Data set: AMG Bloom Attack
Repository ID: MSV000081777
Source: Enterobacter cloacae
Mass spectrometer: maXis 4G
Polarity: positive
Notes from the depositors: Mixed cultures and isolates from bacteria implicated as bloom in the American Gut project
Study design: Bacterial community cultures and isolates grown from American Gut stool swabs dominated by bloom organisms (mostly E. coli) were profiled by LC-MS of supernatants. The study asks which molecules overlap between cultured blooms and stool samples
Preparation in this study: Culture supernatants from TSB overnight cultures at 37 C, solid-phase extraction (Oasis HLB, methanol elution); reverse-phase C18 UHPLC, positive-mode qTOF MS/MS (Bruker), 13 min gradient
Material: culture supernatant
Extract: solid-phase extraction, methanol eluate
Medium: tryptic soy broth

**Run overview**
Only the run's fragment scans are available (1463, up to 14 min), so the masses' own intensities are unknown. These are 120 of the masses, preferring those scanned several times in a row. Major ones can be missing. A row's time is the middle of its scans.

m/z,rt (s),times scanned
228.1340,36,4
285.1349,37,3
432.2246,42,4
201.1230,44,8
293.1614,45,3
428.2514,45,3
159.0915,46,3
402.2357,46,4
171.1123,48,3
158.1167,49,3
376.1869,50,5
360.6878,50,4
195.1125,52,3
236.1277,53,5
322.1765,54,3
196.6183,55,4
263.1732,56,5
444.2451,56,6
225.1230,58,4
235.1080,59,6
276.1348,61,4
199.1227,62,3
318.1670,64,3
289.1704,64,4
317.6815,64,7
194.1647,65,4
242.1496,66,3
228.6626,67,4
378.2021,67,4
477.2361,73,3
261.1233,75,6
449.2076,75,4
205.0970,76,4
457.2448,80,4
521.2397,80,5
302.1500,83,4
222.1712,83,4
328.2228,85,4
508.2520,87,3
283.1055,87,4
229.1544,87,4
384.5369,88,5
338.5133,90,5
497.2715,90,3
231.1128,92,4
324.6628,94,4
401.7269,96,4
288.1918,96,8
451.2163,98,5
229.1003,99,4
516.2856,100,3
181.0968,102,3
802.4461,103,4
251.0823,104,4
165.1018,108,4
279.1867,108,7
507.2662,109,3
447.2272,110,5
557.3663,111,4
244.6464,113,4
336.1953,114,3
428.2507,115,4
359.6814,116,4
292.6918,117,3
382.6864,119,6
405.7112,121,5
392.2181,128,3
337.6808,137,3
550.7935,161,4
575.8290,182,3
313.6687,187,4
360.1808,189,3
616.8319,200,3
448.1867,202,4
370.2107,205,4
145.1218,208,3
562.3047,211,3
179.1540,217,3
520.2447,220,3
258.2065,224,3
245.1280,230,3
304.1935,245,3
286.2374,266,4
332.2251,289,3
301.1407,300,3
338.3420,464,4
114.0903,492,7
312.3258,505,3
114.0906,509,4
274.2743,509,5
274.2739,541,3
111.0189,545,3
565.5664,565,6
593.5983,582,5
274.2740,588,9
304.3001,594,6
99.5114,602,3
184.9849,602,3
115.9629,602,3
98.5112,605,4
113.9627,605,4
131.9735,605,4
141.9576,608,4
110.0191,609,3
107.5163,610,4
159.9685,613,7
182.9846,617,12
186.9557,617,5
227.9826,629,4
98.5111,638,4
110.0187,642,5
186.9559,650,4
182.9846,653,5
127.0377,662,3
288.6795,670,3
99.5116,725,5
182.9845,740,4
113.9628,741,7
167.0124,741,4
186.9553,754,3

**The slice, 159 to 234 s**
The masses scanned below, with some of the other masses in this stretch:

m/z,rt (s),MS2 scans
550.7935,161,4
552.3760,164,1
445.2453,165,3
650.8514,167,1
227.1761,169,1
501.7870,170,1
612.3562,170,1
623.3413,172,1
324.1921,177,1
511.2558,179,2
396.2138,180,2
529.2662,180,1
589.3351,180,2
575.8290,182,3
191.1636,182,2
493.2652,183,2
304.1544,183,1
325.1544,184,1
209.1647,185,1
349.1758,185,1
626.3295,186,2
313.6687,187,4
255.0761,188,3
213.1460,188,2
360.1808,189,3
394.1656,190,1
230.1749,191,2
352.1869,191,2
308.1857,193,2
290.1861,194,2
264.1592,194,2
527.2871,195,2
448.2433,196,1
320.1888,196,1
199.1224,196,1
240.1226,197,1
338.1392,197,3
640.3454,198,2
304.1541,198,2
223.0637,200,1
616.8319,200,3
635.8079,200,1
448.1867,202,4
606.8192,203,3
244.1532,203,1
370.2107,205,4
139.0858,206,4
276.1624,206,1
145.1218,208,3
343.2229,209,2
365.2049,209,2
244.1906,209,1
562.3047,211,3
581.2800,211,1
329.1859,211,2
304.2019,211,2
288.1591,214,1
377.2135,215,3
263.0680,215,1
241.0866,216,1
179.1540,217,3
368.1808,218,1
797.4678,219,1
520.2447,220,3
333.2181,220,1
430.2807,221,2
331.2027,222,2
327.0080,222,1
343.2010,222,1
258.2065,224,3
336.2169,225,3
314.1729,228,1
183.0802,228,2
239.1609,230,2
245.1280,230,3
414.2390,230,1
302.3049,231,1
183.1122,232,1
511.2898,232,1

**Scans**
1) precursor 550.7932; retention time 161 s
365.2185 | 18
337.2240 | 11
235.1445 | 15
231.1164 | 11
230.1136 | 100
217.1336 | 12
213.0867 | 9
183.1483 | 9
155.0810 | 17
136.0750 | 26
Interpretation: Fragments with one fitting formula: 155.0810 C7H11N2O2+, 136.0750 C8H10NO+. Possible markers: 136.0750 (tyrosine immonium). No confident formula. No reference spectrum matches.

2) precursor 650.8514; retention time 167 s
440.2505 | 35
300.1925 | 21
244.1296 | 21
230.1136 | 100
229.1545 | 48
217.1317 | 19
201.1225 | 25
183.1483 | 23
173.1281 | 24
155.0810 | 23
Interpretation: Fragments with one fitting formula: 173.1281 C8H17N2O2+, 155.0810 C7H11N2O2+. No confident formula. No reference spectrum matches.

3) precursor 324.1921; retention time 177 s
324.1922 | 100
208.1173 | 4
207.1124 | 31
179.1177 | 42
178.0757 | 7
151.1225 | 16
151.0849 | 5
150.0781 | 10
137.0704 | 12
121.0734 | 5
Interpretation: Fragments with one fitting formula: 151.1225 C9H15N2+, 137.0704 C7H9N2O+. No confident formula. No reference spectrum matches.

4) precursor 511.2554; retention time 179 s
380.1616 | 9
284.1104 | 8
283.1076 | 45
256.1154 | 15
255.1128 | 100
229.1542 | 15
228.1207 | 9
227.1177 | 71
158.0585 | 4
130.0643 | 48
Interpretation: Likely formula C27H34N4O6 ([M+H]+, ion C27H35N4O6+).

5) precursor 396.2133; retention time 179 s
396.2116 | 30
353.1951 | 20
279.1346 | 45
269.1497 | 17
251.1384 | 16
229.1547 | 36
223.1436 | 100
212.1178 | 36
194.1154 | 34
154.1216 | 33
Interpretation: Ion formula C19H30N3O6+; adduct and structure open. A better scan would help confirm this. (p = 0.91).
Fragment ions: 396.2116 C19H30N3O6+ (precursor); 279.1346 C17H17N3O+•; 251.1384 C13H19N2O3+; 223.1436 C12H19N2O2+; 212.1178 C13H14N3+; 154.1216 C9H16NO+

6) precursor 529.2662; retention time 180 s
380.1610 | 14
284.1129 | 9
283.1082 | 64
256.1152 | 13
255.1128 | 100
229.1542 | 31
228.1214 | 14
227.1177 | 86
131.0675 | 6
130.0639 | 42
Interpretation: Ion formula probably C27H37N4O7+. Another ion of the same compound would help confirm this.

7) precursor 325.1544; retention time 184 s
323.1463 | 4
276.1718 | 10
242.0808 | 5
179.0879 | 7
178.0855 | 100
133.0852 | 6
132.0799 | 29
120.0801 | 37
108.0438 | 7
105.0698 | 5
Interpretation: Likely formula C19H20N2O3 ([M+H]+, ion C19H21N2O3+). (p = 0.89).
Possible structures for C19H20N2O3 [M+H]+ (probability): NC(Cc1ccccc1)C(=O)N1Cc2ccccc2CC1C(=O)O: 0.48; O=C(O)C(Cc1ccccc1)NC(=O)C1Cc2ccccc2CN1: 0.14; none of these: 0.38
Fragment ions: 242.0808 C14H12NO3+ loss of C5H9N; 178.0855 C10H12NO2+; 132.0799 C9H10N+; 120.0801 C8H10N+; 108.0438 C6H6NO+; 105.0698 C8H9+

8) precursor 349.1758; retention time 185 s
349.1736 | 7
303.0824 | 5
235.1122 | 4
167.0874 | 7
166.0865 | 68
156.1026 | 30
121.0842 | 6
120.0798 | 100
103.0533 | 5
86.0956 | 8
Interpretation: Likely formula C18H24N2O5 ([M+H]+, ion C18H25N2O5+). (p = 0.91). Class: Carboxylic acids and derivatives. A better scan would help confirm this.
Fragment ions: 349.1736 C18H25N2O5+ (precursor); 120.0798 C8H10N+; 103.0533 C8H7+; 86.0956 C5H12N+

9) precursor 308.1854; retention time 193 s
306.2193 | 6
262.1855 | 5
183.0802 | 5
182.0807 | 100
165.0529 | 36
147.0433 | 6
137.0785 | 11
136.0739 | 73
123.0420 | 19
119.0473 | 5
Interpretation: [M+H]+ of C17H25NO4; probably Tyr-C8:0, CCCCCCCC(=O)NC(Cc1ccc(O)cc1)C(=O)O or a near isomer. A better scan would help confirm this. (p = 0.70).
Possible structures for C17H25NO4 [M+H]+ (probability): Tyr-C8:0, CCCCCCCC(=O)NC(Cc1ccc(O)cc1)C(=O)O: 0.38; none of these: 0.62
Fragment ions: 182.0807 C9H12NO3+; 165.0529 C9H9O3+; 147.0433 C9H7O2+

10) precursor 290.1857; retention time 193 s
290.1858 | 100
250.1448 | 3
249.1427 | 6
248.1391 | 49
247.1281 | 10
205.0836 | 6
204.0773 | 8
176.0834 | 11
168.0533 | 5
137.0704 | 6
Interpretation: Ion formula probably C16H24N3O2+. A better scan would help confirm this.

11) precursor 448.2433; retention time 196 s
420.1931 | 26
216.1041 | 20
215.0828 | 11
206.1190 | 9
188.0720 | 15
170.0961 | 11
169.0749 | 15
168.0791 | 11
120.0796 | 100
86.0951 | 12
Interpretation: Fragments with one fitting formula: 170.0961 C12H12N+, 120.0796 C8H10N+. Possible markers: 120.0796 (phenylalanine immonium). No confident formula. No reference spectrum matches.

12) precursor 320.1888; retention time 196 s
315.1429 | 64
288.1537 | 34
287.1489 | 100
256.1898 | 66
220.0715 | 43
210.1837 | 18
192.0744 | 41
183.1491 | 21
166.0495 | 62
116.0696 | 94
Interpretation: Likely formula C15H29NO4S ([M+H]+, ion C15H30NO4S+).

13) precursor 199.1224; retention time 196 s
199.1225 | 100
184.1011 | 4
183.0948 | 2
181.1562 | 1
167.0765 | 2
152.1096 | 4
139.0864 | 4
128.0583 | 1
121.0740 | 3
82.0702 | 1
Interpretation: Ion formula C13H15N2+; adduct and structure open. A better scan would help confirm this.

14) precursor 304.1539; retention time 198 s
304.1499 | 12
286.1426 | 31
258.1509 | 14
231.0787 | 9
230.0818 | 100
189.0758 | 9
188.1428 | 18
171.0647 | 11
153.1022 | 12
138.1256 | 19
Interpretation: Ion formula probably C17H22NO4+.

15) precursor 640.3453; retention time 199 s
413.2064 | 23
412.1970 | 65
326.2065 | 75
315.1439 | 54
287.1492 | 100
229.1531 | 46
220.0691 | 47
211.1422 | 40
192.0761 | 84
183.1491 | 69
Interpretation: Likely formula C32H45N7O7 ([M+H]+, ion C32H46N7O7+). (p = 0.76). Class: Carboxylic acids and derivatives.
Fragment ions: 413.2064 C26H27N3O2+•; 315.1439 C16H19N4O3+; 287.1492 C15H19N4O2+; 229.1531 C11H21N2O3+; 220.0691 C8H8N6O2+•; 211.1422 C11H19N2O2+; 192.0761 C9H10N3O2+; 183.1491 C10H19N2O+

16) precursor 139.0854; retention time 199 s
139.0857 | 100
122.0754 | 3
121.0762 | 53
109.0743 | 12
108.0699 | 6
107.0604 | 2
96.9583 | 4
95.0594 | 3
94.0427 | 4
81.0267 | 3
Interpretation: Mass differences fit CH2O to 109.0743. Fragments with one fitting formula: 95.0594 C5H7N2+. No confident formula. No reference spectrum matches.

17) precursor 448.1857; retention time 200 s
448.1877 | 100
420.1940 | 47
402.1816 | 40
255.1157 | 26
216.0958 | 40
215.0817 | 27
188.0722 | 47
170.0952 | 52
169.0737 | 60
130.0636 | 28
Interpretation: Fragments with one fitting formula: 170.0952 C12H12N+. No confident formula. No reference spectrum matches.

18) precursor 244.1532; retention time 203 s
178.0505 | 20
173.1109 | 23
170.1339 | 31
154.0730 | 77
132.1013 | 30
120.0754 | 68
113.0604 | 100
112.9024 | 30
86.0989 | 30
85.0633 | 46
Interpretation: Ion formula probably C12H22NO4+. A better scan would help confirm this. Some main peaks are unassigned, so the spectrum may be mixed.

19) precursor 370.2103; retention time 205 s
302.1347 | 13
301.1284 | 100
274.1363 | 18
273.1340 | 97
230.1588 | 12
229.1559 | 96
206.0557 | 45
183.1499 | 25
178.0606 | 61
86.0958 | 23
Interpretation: Fragments with one fitting formula: 86.0958 C5H12N+. Possible markers: 86.0958 (leucine or isoleucine immonium). No confident formula. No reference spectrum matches.

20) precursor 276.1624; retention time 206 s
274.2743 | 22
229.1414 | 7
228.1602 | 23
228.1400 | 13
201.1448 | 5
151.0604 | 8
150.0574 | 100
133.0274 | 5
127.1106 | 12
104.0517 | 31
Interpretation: [M+H]+ of C13H25NO3S, probably Met-C8:0, CCCCCCCC(=O)NC(CCSC)C(=O)O. A better scan would help confirm this. (p = 0.77).
Possible structures for C13H25NO3S [M+H]+ (probability): Met-C8:0, CCCCCCCC(=O)NC(CCSC)C(=O)O: 0.77; none of these: 0.23
Fragment ions: 228.1400 C12H22NOS+ loss of CH4O2; 150.0574 C5H12NO2S+ (piece *NC(CCSC)C(=O)O); 127.1106 C8H15O+ (piece *C(=O)CCCCCCC); 104.0517 C4H10NS+

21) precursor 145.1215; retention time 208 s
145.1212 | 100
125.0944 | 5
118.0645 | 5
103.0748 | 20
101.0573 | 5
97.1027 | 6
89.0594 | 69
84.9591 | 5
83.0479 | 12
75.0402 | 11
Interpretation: Mass differences fit C3H6 to 103.0748, C4H8 to 89.0594. Fragments with one fitting formula: 103.0748 C5H11O2+, 89.0594 C4H9O2+. Possible markers: 89.0594 (polyethylene glycol unit). No confident formula. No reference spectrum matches.

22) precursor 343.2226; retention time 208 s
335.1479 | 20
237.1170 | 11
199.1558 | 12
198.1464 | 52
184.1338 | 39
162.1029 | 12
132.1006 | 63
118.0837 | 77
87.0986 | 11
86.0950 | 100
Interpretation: Ion formula probably C17H31N2O5+.

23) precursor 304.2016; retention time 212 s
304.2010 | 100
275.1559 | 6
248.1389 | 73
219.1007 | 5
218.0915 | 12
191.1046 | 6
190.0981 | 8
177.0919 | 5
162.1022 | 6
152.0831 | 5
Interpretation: Ion formula probably C17H26N3O2+. (p = 0.68).
Fragment ions: 304.2010 C17H26N3O2+ (precursor); 248.1389 C13H18N3O2+ loss of C4H8; 218.0915 C11H12N3O2+ loss of C6H14; 190.0981 C12H14O2+•; 162.1022 C9H12N3+

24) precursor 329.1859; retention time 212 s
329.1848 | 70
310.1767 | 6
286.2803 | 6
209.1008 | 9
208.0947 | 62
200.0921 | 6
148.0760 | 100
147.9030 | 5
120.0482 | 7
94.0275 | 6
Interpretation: Likely formula C19H24N2O3 ([M+H]+, ion C19H25N2O3+).

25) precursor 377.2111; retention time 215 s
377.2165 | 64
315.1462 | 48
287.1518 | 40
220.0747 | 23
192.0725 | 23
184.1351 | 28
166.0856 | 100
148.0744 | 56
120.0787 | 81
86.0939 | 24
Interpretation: Fragments with one fitting formula: 166.0856 C9H12NO2+. No confident formula. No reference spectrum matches.

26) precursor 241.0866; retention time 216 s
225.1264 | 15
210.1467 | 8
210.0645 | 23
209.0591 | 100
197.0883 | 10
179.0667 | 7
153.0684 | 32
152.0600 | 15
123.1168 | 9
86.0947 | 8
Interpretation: Likely formula C15H12O3 ([M+H]+, ion C15H13O3+). A better scan would help confirm this. (p = 0.81).
Possible structures for C15H12O3 [M+H]+ (probability): Methyl 2-benzoylbenzoate, COC(=O)c1ccccc1C(=O)c1ccccc1: 0.32; none of these: 0.68
Fragment ions: 209.0591 C14H9O2+ loss of CH4O; 153.0684 C12H9+ loss of C3H4O3

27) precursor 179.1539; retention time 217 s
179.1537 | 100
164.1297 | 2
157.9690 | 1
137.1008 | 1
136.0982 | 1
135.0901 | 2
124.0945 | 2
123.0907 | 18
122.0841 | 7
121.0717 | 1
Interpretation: Likely formula C11H18N2 ([M+H]+, ion C11H19N2+). A better scan would help confirm this. (p = 0.83).
Fragment ions: 179.1537 C11H19N2+ (precursor); 164.1297 C10H16N2+•; 135.0901 C8H11N2+ loss of C3H8; 123.0907 C7H11N2+ loss of C4H8; 122.0841 C7H10N2+•

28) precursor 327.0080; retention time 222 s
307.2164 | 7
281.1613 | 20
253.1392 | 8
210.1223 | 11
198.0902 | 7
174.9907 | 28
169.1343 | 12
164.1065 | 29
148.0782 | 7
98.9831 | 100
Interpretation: Likely formula C9H18Cl3O4P ([M+H]+, ion C9H19Cl3O4P+). (p = 0.83). Class: Organic phosphoric acids and derivatives.
Possible structures for C9H18Cl3O4P [M+H]+ (probability): Tris(1-chloro-2-propyl)phosphate, CC(CCl)OP(=O)(OC(C)CCl)OC(C)CCl: 0.18; Tris(2-chloropropyl) phosphate, CC(Cl)COP(=O)(OCC(C)Cl)OCC(C)Cl: 0.09; none of these: 0.73

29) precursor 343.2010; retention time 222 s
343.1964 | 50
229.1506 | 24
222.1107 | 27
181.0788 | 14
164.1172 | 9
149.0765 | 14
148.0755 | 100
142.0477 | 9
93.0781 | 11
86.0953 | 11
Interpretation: Ion formula probably C20H27N2O3+. (p = 0.59).
Fragment ions: 343.1964 C20H27N2O3+ (precursor); 222.1107 C12H16NO3+; 148.0755 C9H10NO+; 86.0953 C5H12N+

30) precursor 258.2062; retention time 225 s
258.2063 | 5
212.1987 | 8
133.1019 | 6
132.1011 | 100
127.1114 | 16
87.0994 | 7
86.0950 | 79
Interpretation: Likely formula C14H27NO3 ([M+H]+, ion C14H28NO3+). (p = 0.80). Class: Carboxylic acids and derivatives. A better scan would help confirm this.
Fragment ions: 258.2063 C14H28NO3+ (precursor); 132.1011 C6H14NO2+; 127.1114 C8H15O+; 86.0950 C5H12N+

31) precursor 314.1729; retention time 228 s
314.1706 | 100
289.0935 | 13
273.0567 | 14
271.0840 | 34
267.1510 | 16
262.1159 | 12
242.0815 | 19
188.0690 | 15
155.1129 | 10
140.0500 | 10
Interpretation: Ion formula C17H25NNaO3+; adduct and structure open. Another ion of the same compound would help confirm this.

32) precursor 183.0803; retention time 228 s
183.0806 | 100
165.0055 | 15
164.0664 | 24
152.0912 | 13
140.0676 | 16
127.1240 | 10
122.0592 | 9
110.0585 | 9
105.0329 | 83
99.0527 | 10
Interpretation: [M+H]+ of C13H10O; best candidate, uncertain: Benzophenone, O=C(c1ccccc1)c1ccccc1.

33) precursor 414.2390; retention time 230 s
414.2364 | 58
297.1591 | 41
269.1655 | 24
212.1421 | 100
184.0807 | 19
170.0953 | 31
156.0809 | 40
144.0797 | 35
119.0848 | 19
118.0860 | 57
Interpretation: Fragments with one fitting formula: 170.0953 C12H12N+, 144.0797 C10H10N+, 119.0848 C9H11+, 118.0860 C5H12NO2+. No confident formula. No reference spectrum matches.

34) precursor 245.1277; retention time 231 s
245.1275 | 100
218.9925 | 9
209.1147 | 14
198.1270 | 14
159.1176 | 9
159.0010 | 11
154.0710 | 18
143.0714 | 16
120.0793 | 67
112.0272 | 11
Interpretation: Ion formula probably C14H17N2O2+.

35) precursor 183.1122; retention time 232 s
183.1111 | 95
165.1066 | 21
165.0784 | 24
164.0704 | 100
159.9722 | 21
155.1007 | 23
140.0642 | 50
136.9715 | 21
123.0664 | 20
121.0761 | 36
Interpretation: Ion formula probably C9H15N2O2+. A better scan would help confirm this.

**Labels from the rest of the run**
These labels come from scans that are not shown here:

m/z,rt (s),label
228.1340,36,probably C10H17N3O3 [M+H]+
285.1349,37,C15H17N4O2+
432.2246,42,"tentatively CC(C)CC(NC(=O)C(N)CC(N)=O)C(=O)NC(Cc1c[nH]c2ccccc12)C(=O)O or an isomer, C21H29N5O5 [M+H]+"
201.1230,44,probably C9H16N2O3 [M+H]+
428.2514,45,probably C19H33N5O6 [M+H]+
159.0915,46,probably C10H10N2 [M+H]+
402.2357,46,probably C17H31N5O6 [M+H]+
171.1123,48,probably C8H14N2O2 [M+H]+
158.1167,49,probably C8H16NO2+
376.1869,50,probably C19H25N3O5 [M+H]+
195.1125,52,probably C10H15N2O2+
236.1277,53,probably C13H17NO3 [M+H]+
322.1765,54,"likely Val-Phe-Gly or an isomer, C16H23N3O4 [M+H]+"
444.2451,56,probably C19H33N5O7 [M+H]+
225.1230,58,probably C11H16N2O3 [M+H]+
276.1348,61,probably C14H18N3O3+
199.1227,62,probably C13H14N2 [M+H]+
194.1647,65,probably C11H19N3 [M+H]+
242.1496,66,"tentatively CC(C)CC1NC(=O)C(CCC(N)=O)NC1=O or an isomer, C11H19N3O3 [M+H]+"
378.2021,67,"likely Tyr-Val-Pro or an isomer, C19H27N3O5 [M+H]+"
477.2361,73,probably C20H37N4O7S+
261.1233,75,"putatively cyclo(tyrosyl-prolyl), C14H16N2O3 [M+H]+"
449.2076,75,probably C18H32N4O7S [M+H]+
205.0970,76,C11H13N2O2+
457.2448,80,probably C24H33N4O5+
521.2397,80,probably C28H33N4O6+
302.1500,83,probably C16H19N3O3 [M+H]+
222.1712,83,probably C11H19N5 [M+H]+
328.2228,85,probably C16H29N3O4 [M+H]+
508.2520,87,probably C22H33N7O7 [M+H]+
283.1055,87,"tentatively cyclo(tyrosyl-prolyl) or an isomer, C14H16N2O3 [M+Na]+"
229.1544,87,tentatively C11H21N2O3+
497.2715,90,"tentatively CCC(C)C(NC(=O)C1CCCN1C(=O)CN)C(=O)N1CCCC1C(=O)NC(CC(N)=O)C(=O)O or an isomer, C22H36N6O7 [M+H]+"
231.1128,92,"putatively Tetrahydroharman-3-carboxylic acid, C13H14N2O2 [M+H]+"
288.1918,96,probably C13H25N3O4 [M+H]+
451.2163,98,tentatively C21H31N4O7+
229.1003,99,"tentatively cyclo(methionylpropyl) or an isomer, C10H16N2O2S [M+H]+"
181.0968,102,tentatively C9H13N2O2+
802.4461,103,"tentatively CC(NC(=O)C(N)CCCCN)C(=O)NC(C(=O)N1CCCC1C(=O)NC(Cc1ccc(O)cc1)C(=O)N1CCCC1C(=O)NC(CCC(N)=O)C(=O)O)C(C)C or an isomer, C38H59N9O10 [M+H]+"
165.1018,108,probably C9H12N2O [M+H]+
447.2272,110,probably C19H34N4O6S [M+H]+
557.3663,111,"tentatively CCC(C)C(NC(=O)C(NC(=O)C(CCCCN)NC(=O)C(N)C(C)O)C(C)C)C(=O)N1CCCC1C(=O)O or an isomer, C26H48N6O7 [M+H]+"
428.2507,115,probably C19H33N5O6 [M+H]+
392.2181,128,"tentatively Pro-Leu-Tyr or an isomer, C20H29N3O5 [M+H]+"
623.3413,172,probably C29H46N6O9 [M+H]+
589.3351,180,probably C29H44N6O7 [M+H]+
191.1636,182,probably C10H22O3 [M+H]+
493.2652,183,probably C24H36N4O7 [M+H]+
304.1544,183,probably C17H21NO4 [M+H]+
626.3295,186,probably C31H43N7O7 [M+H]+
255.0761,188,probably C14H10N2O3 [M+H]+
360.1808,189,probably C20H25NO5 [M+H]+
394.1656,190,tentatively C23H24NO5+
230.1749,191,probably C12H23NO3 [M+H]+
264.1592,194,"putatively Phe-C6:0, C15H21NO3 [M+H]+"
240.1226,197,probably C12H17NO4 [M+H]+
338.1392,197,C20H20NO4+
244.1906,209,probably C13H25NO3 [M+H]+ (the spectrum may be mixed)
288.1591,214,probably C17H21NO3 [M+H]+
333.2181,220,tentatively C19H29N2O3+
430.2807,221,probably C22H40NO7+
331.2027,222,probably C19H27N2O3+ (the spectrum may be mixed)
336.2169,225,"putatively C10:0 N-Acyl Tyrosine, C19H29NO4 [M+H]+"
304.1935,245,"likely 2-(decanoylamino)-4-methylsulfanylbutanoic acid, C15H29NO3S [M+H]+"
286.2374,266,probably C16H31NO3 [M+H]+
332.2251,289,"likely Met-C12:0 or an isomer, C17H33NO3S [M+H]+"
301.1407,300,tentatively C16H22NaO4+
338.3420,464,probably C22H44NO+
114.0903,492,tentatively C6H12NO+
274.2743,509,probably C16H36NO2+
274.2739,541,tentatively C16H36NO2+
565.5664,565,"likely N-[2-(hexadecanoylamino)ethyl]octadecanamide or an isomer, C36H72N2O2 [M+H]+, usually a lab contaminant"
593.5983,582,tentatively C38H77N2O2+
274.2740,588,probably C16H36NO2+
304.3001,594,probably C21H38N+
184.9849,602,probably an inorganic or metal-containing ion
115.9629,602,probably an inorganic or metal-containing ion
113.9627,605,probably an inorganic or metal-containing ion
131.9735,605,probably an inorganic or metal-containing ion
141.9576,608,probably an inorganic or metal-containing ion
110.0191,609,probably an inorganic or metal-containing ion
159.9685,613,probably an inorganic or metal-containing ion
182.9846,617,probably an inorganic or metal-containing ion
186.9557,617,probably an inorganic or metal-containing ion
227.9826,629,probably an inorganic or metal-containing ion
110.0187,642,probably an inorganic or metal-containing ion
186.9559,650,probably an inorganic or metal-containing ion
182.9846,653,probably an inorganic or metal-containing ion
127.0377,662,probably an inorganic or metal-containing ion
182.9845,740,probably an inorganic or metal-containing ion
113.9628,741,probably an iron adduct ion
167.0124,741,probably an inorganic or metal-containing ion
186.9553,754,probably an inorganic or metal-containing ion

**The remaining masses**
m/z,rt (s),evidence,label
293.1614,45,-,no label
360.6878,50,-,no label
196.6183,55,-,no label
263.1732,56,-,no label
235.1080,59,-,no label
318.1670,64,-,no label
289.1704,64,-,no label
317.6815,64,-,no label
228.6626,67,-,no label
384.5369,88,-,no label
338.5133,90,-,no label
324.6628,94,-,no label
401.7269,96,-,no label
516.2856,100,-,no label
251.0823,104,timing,probably [M+Na]+ of the molecule that gives 229.1003 (tentatively cyclo(methionylpropyl) or an isomer)
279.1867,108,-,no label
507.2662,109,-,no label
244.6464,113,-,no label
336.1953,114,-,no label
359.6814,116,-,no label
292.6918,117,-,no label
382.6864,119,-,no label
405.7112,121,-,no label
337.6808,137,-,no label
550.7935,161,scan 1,no label
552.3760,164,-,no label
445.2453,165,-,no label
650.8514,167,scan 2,no label
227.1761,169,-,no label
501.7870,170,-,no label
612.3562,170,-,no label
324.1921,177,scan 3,no label
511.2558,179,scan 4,probably C27H34N4O6 [M+H]+
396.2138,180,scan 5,probably C19H30N3O6+
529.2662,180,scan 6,tentatively C27H37N4O7+
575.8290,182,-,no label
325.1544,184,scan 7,probably C19H20N2O3 [M+H]+
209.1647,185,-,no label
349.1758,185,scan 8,probably C18H24N2O5 [M+H]+
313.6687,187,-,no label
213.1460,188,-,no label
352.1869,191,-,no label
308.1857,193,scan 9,"likely Tyr-C8:0 or an isomer, C17H25NO4 [M+H]+"
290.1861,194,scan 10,tentatively C16H24N3O2+
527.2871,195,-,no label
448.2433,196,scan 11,no label
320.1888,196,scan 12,probably C15H29NO4S [M+H]+
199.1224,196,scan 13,probably C13H15N2+
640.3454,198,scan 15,probably C32H45N7O7 [M+H]+
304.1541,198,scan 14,tentatively C17H22NO4+
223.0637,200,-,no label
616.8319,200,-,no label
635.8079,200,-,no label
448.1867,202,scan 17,no label
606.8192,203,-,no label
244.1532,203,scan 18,tentatively C12H22NO4+ (the spectrum may be mixed)
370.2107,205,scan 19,no label
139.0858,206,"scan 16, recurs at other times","no label (perhaps background, or a peak's tail)"
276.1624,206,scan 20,"likely Met-C8:0, C13H25NO3S [M+H]+"
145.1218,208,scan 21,no label
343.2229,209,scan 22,tentatively C17H31N2O5+
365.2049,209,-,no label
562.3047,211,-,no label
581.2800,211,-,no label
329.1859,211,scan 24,probably C19H24N2O3 [M+H]+
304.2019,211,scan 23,tentatively C17H26N3O2+
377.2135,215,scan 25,no label
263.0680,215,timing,probably [M+Na]+ of the molecule that gives 241.0866 (C15H12O3)
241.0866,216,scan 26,probably C15H12O3 [M+H]+
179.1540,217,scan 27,probably C11H18N2 [M+H]+
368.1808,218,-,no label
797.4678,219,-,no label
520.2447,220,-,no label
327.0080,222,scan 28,probably C9H18Cl3O4P [M+H]+
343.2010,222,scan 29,tentatively C20H27N2O3+
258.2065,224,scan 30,probably C14H27NO3 [M+H]+
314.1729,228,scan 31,probably C17H25NNaO3+
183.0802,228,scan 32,"tentatively Benzophenone, C13H10O [M+H]+, usually a lab contaminant"
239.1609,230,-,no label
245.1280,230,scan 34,tentatively C14H17N2O2+
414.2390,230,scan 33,no label
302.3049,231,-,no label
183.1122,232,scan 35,tentatively C9H15N2O2+
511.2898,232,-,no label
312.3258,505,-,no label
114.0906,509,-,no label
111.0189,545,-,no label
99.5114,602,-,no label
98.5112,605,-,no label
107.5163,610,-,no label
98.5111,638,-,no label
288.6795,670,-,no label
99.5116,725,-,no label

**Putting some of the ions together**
- At 99 s, 2 masses probably come from one molecule, tentatively cyclo(methionylpropyl) or an isomer (C10H16N2O2S): 229.1003 [M+H]+ and 251.0823 [M+Na]+.
- At 216 s, 2 masses probably come from one molecule, C15H12O3: 241.0866 [M+H]+ and 263.0680 [M+Na]+.